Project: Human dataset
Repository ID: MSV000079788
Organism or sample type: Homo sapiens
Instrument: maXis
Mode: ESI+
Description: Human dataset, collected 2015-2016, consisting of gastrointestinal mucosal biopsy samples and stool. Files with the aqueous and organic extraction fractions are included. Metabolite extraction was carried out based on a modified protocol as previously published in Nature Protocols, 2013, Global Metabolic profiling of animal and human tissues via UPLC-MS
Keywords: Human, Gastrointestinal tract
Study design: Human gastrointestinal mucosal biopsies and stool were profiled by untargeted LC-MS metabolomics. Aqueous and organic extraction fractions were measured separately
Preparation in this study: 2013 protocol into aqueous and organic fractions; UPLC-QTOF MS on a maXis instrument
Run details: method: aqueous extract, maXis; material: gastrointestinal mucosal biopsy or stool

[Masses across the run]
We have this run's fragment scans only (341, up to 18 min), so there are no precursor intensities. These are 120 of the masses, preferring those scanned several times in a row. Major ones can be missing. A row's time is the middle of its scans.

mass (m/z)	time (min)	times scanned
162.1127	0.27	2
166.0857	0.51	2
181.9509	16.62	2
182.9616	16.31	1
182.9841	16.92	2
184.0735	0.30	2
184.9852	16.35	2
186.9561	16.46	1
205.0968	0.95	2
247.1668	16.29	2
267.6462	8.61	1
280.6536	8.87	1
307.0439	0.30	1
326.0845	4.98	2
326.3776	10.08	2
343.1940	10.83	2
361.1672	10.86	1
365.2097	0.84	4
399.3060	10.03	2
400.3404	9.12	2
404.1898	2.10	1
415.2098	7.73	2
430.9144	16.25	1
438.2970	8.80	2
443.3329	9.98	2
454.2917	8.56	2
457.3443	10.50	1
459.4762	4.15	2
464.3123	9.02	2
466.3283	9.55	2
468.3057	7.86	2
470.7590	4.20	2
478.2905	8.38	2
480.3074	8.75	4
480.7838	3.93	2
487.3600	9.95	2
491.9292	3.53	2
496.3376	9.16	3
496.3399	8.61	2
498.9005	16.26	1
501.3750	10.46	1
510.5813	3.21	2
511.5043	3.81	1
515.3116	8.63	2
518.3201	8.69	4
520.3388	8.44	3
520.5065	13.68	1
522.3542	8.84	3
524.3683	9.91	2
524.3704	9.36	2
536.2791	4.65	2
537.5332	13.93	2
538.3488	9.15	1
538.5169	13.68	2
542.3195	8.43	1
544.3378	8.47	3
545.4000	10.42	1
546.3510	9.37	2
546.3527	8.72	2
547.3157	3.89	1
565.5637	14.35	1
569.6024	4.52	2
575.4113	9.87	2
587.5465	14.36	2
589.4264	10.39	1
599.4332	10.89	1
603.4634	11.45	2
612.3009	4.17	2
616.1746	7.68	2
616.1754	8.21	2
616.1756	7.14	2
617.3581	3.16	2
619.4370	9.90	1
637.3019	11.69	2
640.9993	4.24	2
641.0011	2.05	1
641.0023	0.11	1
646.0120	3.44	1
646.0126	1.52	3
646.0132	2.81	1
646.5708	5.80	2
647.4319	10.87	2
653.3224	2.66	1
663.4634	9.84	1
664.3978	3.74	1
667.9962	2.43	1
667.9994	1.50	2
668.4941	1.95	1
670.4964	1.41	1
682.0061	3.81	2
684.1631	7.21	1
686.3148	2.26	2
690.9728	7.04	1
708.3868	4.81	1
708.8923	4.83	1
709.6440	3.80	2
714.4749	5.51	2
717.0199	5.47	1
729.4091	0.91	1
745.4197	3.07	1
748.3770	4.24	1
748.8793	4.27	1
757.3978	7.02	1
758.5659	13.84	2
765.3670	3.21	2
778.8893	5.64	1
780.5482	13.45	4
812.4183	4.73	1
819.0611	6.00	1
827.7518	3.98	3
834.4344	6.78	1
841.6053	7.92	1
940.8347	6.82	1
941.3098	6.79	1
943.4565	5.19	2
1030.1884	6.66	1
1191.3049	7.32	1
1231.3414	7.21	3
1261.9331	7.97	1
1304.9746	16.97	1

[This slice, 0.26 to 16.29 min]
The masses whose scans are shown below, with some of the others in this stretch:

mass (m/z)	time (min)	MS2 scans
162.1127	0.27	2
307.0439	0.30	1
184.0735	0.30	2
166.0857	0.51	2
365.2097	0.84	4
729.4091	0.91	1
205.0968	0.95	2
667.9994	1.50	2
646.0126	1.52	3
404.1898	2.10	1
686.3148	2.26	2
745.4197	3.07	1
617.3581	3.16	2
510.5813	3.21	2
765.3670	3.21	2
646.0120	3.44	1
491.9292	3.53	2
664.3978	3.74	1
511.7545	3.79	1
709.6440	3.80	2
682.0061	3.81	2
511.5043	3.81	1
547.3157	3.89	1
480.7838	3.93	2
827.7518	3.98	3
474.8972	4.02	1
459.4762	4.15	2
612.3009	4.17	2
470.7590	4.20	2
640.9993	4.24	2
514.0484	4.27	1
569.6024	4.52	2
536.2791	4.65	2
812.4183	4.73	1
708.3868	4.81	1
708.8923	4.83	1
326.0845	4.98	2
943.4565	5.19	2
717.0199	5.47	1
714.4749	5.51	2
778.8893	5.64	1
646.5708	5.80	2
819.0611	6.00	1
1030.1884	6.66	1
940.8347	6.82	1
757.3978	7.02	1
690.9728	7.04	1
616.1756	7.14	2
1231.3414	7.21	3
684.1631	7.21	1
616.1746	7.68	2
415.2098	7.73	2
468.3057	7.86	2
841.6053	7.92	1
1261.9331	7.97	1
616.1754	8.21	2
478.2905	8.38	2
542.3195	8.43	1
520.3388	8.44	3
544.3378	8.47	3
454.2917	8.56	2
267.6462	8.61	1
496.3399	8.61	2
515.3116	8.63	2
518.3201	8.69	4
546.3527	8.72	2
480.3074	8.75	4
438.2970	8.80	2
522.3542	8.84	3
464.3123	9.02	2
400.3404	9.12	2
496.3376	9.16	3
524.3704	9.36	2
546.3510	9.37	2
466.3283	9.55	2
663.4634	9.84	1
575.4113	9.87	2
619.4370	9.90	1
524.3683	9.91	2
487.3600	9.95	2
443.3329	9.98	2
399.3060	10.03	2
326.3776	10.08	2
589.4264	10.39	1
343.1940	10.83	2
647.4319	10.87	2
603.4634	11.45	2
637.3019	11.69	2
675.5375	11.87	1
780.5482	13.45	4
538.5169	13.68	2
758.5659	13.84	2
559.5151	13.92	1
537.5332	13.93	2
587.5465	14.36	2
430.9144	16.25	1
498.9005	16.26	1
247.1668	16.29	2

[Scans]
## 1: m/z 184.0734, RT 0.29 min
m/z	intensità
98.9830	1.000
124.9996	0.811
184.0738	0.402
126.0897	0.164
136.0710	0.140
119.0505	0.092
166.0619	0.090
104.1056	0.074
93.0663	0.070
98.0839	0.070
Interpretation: Ion formula C5H15NO4P+; adduct and structure open. A better scan would help confirm this. Estimated probability 0.96.
Peak assignments: 184.0738 C5H15NO4P+ precursor; 166.0619 C5H13NO3P+ loss of H2O; 124.9996 C2H6O4P+ loss of C3H9N; 104.1056 C5H14NO+ loss of HPO3; 98.9830 H4O4P+ loss of C5H11N

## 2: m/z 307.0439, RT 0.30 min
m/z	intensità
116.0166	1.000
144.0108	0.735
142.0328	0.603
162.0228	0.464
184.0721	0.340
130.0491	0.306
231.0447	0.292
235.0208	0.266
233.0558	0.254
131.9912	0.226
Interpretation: No formula scored well. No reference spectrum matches.

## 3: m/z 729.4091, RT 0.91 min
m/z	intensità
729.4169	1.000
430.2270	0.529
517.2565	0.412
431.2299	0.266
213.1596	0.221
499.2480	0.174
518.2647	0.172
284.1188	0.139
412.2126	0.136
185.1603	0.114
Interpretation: Ion C32H57N8O11+, likely [M+H]+ of C32H56N8O11; structure open. A better scan would help confirm this. Estimated probability 0.71.
Candidates for C32H56N8O11 [M+H]+, with the chance of each: CC(C)CC(NC(=O)C(N)C(C)C)C(=O)NC(CO)C(=O)N1CCCC1C(=O)NC(C)C(=O)NC(CC(=O)O)C(=O)NC(CCCCN)C(=O)O, p=26%; something else, p=74%
Peak assignments: 729.4169 C32H57N8O11+ precursor; 412.2126 C13H30N7O8+; 213.1596 C11H21N2O2+

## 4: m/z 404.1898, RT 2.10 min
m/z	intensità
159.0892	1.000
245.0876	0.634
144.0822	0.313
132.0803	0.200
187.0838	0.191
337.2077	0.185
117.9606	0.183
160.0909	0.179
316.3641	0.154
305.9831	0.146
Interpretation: Tentative composition C19H26N5O5+. A better scan would help confirm this.

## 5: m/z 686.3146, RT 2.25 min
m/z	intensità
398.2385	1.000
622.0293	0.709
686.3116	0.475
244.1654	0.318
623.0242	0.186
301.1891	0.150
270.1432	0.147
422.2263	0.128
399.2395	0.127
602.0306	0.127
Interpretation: Ion C29H48N7O10S+, likely [M+H]+ of C29H47N7O10S; structure open. A better scan would help confirm this. Estimated probability 0.87.
Candidates for C29H47N7O10S [M+H]+, with the chance of each: CSCCC(NC(C)=O)C(=O)NC(CC(=O)O)C(=O)N1CCCC1C(=O)NCC(=O)N1CCCC1C(=O)NC(CCCCN)C(=O)O (in silico), p=17%; something else, p=83%
Peak assignments: 686.3116 C29H48N7O10S+ precursor; 301.1891 C18H25N2O2+; 244.1654 C11H22N3O3+

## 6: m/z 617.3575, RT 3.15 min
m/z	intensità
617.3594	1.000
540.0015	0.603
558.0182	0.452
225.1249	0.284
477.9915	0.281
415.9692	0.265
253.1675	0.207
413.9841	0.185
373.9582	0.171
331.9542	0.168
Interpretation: Tentative composition C26H49N8O9+. A better scan would help confirm this. Much of the strong signal is not assigned to this ion.

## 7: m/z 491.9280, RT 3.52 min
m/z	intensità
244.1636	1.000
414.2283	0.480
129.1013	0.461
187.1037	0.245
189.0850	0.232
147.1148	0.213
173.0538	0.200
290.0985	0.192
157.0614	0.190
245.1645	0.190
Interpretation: Small ions: 173.0538 C6H9N2O4+. No formula scored well. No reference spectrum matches.

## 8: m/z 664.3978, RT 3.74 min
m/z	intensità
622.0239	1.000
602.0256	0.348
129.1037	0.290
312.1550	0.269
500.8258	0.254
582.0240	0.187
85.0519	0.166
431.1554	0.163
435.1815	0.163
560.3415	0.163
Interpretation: No formula scored well. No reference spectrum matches.

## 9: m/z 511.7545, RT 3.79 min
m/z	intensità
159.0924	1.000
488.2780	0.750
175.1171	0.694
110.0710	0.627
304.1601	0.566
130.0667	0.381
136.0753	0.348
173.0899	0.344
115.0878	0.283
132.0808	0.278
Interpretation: Small ions: 132.0808 C9H10N+. No formula scored well. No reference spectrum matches.

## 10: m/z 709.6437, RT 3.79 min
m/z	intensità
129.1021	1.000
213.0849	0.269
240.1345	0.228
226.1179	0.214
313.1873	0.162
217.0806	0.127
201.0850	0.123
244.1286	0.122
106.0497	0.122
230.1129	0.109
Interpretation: Small ions: 106.0497 C3H8NO3+. Tentative formulas, best first: C43H85N2O5+, score 0.34. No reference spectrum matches.

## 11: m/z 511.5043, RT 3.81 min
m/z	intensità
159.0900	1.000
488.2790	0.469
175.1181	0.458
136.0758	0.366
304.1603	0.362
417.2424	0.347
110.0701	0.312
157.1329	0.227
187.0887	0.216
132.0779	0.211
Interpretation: No formula scored well. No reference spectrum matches.

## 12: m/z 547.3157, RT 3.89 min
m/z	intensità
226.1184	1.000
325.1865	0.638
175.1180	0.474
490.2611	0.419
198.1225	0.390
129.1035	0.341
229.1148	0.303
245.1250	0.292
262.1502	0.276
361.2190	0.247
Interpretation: No formula scored well. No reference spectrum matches.

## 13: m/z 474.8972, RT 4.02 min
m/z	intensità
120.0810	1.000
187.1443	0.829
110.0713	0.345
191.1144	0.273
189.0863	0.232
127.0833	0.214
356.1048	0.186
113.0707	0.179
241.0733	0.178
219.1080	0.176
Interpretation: Small ions: 120.0810 C8H10N+, 113.0707 C5H9N2O+. No formula scored well. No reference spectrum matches.

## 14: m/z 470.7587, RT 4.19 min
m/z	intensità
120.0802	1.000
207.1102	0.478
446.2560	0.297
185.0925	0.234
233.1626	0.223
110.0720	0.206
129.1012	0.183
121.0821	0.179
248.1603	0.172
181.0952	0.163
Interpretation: Small ions: 120.0802 C8H10N+. No formula scored well. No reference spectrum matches.

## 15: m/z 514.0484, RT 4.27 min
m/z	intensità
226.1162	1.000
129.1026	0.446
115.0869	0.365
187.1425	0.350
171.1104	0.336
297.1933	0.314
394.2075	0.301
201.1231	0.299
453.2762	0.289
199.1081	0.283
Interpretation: Small ions: 129.1026 C6H13N2O+, 115.0869 C5H11N2O+. No formula scored well. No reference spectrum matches.

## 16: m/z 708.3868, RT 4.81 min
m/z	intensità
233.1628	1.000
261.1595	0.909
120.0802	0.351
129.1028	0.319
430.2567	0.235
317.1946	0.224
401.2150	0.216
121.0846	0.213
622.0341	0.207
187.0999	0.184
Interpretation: Small ions: 129.1028 C6H13N2O+, 121.0846 C5H13O3+, 120.0802 C8H10N+. No formula scored well. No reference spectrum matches.

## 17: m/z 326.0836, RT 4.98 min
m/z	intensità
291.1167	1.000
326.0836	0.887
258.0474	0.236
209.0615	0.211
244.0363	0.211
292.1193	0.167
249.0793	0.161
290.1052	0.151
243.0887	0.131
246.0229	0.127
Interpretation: [M+H]+ of C18H13ClFN3, probably Midazolam, Cc1ncc2n1-c1ccc(Cl)cc1C(c1ccccc1F)=NC2. Estimated probability 0.86.
Candidates for C18H13ClFN3 [M+H]+, with the chance of each: Midazolam, Cc1ncc2n1-c1ccc(Cl)cc1C(c1ccccc1F)=NC2, p=86%; something else, p=14%
Peak assignments: 326.0836 C18H14ClFN3+ precursor; 258.0474 C15H10ClFN+ loss of C3H4N2; 246.0229 C12H6ClFN3+ loss of C6H8

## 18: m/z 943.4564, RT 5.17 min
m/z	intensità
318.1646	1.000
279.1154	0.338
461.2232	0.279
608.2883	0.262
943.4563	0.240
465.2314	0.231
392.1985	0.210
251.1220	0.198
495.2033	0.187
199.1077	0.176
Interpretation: Tentative composition C45H67N8O12S+. Estimated probability 0.62.

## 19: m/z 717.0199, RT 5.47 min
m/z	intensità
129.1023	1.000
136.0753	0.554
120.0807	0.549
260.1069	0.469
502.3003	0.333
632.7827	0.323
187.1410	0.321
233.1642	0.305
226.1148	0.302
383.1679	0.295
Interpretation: Small ions: 120.0807 C8H10N+. No formula scored well. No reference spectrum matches.

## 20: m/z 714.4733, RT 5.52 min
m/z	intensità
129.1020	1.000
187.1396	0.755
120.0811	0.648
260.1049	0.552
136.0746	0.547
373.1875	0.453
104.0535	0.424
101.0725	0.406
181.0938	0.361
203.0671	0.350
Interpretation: Small ions: 120.0811 C8H10N+. No formula scored well. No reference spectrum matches.

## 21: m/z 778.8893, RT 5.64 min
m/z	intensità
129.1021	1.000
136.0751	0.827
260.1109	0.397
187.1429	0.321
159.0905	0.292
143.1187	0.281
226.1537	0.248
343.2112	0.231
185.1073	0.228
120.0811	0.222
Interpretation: Small ions: 143.1187 C7H15N2O+, 120.0811 C8H10N+. No formula scored well. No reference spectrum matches.

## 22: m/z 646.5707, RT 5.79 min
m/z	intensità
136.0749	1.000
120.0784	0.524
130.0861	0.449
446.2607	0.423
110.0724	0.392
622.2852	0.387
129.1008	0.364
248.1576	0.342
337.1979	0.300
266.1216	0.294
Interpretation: No formula scored well. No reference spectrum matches.

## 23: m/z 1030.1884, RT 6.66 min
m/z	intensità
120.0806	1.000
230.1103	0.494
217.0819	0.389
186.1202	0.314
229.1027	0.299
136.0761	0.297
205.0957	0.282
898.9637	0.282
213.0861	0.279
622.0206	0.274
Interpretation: Small ions: 136.0761 C8H10NO+, 120.0806 C8H10N+. No formula scored well. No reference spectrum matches.

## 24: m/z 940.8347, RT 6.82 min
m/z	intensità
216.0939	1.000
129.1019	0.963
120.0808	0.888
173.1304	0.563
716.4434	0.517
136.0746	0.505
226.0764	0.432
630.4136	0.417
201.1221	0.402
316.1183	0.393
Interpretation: Tentative composition C60H110NO6+. Much of the strong signal is not assigned to this ion.

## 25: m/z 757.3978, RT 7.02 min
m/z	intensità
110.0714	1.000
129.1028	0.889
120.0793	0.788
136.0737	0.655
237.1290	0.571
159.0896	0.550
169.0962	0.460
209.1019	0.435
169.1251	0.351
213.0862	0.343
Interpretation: Small ions: 129.1028 C6H13N2O+. Tentative formulas, best first: C34H57N6O13+, score 0.36. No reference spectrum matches.

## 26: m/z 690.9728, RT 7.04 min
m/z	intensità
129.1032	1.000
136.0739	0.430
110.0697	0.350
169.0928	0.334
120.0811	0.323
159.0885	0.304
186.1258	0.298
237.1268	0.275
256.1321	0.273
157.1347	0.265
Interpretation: Small ions: 129.1032 C6H13N2O+, 120.0811 C8H10N+. No formula scored well. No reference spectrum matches.

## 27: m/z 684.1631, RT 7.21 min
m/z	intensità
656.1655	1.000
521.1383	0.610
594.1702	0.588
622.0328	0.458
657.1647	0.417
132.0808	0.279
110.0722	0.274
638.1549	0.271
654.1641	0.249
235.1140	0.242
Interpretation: Neutral losses: CO to 656.1655, CH2O2 to 638.1549. Small ions: 132.0808 C9H10N+. No formula scored well. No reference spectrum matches.

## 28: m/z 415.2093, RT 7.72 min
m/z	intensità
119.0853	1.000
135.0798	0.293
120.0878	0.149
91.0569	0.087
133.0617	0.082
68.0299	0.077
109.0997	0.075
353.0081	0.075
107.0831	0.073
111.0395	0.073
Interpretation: Tentative composition C24H31O6+. Estimated probability 0.52.
Peak assignments: 135.0798 C9H11O+; 119.0853 C9H11+; 109.0997 C8H13+

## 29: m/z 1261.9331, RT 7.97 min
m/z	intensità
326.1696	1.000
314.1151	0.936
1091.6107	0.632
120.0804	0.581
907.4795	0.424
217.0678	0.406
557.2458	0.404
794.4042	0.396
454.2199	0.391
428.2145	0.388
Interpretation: Small ions: 120.0804 C8H10N+. No formula scored well. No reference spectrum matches.

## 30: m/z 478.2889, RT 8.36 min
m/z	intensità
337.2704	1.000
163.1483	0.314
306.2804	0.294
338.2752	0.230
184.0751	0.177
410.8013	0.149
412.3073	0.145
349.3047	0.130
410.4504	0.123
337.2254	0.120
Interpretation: Ion formula C23H45NO7P+; adduct and structure open. A better scan would help confirm this.

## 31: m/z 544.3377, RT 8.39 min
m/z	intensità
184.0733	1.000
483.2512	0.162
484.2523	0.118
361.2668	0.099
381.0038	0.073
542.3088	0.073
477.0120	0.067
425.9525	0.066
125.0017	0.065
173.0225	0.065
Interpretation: Ion C28H51NO7P+, likely [M+H]+ of C28H50NO7P; structure open. Estimated probability 0.79.
Peak assignments: 184.0733 C5H15NO4P+

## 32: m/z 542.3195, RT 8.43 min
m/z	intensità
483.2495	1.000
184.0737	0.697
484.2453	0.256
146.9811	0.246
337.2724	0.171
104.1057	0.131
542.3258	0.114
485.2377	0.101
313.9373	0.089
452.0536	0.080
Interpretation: Probably LPC 18:2, C26H50NO7P, as [M+Na]+. This ion alone may not settle the call. Estimated probability 0.83.
Peak assignments: 542.3258 C26H50NNaO7P+ precursor; 484.2453 C22H40NNaO7P+ loss of C4H10; 483.2495 C23H41NaO7P+ loss of C3H9N; 146.9811 C2H5NaO4P+; 104.1057 C5H14NO+

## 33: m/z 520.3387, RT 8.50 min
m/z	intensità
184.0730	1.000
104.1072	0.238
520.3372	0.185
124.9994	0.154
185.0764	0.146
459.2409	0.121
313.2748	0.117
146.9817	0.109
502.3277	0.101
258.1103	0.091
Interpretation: Elutes with scan 32, and the two masses fit one molecule, C26H50NO7P, as [M+Na]+ there and [M+H]+ here. So this ion is probably C26H51NO7P+.
Peak assignments: 520.3372 C26H51NO7P+ precursor; 502.3277 C26H49NO6P+ loss of H2O; 313.2748 C19H37O3+; 184.0730 C5H15NO4P+; 124.9994 C2H6O4P+; 104.1072 C5H14NO+

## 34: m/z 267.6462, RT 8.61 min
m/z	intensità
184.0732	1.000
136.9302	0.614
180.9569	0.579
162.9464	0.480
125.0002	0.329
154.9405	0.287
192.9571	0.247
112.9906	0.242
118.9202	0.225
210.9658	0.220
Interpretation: Reads as inorganic or metal-containing ion. A better scan would help confirm this. Estimated probability 0.78.

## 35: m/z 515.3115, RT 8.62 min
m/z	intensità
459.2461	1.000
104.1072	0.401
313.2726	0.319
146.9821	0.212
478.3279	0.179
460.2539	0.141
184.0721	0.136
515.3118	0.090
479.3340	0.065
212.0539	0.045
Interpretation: Neutral losses: C4H8 to 459.2461. Small ions: 104.1072 C5H14NO+. No formula scored well. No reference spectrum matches.

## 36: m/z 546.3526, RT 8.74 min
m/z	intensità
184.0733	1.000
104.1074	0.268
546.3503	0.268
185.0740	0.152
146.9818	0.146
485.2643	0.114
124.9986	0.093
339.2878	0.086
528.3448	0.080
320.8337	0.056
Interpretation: Ion C28H53NO7P+, likely [M+H]+ of C28H52NO7P; structure open. Estimated probability 0.87.
Peak assignments: 546.3503 C28H53NO7P+ precursor; 528.3448 C28H51NO6P+ loss of H2O; 339.2878 C21H39O3+; 184.0733 C5H15NO4P+; 124.9986 C2H6O4P+; 104.1074 C5H14NO+

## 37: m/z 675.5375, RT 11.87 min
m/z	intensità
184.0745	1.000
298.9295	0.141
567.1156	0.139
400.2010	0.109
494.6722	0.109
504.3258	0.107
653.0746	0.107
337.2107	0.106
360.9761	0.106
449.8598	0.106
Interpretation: Tentatively the lipid SM 32:1;O2 (C37H75N2O6P, [M+H]+).

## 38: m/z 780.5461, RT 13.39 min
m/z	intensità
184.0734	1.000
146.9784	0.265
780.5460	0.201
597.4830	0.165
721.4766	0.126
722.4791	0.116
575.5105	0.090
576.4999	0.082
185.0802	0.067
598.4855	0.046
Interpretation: Tentative composition C42H80NNaO8P+. Estimated probability 0.62. Likely class: Glycerophospholipids.
Peak assignments: 780.5460 C42H80NNaO8P+ precursor; 721.4766 C39H71NaO8P+ loss of C3H9N; 576.4999 C36H66NO4+; 185.0802 C9H13O4+

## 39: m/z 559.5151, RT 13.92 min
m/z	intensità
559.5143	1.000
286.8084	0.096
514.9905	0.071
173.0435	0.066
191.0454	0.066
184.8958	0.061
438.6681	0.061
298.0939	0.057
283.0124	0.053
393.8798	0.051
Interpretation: Tentative composition C34H68N2NaO2+. This ion alone may not settle the call.

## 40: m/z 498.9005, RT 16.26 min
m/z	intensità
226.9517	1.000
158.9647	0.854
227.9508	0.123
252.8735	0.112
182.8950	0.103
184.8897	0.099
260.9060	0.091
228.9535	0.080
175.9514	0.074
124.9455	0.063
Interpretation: Reads as salt cluster ion. A better scan would help confirm this. Estimated probability 0.78.

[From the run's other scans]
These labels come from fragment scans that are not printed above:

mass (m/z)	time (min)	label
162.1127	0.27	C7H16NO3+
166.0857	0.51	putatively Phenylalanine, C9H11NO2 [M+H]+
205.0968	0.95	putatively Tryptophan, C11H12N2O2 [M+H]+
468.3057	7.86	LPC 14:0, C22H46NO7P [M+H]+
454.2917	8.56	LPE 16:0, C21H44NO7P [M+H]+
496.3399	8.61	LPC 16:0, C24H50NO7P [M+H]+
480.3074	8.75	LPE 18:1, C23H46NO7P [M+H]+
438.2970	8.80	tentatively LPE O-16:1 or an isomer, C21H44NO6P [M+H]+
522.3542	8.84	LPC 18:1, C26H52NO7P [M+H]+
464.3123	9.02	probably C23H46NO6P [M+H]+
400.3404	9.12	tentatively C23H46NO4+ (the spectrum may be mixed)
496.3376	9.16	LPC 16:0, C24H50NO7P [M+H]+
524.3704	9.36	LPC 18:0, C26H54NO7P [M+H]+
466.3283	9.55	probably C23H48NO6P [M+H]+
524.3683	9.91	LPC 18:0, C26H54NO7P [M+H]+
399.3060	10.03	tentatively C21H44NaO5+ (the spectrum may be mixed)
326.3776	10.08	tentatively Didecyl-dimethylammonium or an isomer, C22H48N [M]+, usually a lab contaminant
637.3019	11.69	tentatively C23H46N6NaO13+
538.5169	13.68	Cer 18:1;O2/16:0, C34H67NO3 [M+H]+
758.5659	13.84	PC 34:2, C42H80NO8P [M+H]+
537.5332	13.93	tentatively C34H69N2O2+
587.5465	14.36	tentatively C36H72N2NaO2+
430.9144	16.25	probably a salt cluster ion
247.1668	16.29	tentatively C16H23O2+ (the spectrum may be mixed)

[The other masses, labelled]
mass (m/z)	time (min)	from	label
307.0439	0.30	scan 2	not assigned
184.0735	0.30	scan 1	probably C5H15NO4P+
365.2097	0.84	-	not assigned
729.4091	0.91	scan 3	probably C32H56N8O11 [M+H]+
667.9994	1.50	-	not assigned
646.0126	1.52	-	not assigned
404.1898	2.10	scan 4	tentatively C19H26N5O5+
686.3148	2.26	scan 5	probably C29H47N7O10S [M+H]+
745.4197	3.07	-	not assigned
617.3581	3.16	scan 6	tentatively C26H49N8O9+ (the spectrum may be mixed)
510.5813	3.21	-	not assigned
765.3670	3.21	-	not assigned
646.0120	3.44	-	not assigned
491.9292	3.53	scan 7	not assigned
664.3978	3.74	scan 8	not assigned
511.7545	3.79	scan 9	not assigned
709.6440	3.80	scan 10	not assigned
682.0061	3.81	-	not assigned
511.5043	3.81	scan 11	not assigned
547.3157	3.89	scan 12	not assigned
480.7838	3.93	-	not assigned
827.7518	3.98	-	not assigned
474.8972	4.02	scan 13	not assigned
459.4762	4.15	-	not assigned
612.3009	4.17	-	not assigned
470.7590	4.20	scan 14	not assigned
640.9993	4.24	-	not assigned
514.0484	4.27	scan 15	not assigned
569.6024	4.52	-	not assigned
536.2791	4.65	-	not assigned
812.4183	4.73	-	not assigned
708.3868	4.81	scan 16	not assigned
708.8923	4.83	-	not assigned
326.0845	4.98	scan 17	likely Midazolam, C18H13ClFN3 [M+H]+
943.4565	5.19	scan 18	tentatively C45H67N8O12S+
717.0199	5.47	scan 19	not assigned
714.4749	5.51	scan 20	not assigned
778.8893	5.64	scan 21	not assigned
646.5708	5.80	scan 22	not assigned
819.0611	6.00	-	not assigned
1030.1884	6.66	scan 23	not assigned
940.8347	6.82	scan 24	tentatively C60H110NO6+ (the spectrum may be mixed)
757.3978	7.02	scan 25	not assigned
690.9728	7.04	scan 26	not assigned
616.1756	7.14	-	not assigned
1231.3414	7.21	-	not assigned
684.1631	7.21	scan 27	not assigned
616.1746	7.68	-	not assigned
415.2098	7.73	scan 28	tentatively C24H31O6+
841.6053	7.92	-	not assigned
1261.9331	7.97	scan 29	not assigned
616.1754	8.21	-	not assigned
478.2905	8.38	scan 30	probably C23H45NO7P+
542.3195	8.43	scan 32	likely LPC 18:2, C26H50NO7P [M+Na]+
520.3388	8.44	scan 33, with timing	probably [M+H]+ of the molecule that gives 542.3195 (likely LPC 18:2)
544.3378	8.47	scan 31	probably C28H50NO7P [M+H]+
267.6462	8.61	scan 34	probably an inorganic or metal-containing ion
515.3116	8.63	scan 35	not assigned
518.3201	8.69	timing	probably [M+Na]+ of the molecule that gives 496.3399 (LPC 16:0)
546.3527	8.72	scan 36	probably C28H52NO7P [M+H]+
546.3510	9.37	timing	probably [M+Na]+ of the molecule that gives 524.3704 (LPC 18:0)
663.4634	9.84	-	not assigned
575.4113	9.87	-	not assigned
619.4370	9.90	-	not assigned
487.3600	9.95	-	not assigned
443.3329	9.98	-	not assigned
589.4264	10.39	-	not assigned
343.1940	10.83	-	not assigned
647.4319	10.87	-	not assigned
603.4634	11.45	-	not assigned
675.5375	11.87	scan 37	tentatively SM 32:1;O2, C37H75N2O6P [M+H]+
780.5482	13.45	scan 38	tentatively C42H80NNaO8P+
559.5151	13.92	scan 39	tentatively C34H68N2NaO2+
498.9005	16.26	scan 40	probably a salt cluster ion

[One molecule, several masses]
- At 8.43 min, 2 masses probably come from one molecule, likely LPC 18:2 (C26H50NO7P): 542.3195 [M+Na]+ and 520.3388 [M+H]+.
- At 8.61 min, 2 masses probably come from one molecule, LPC 16:0 (C24H50NO7P): 496.3399 [M+H]+ and 518.3201 [M+Na]+.
- At 9.36 min, 2 masses probably come from one molecule, LPC 18:0 (C26H54NO7P): 524.3704 [M+H]+ and 546.3510 [M+Na]+.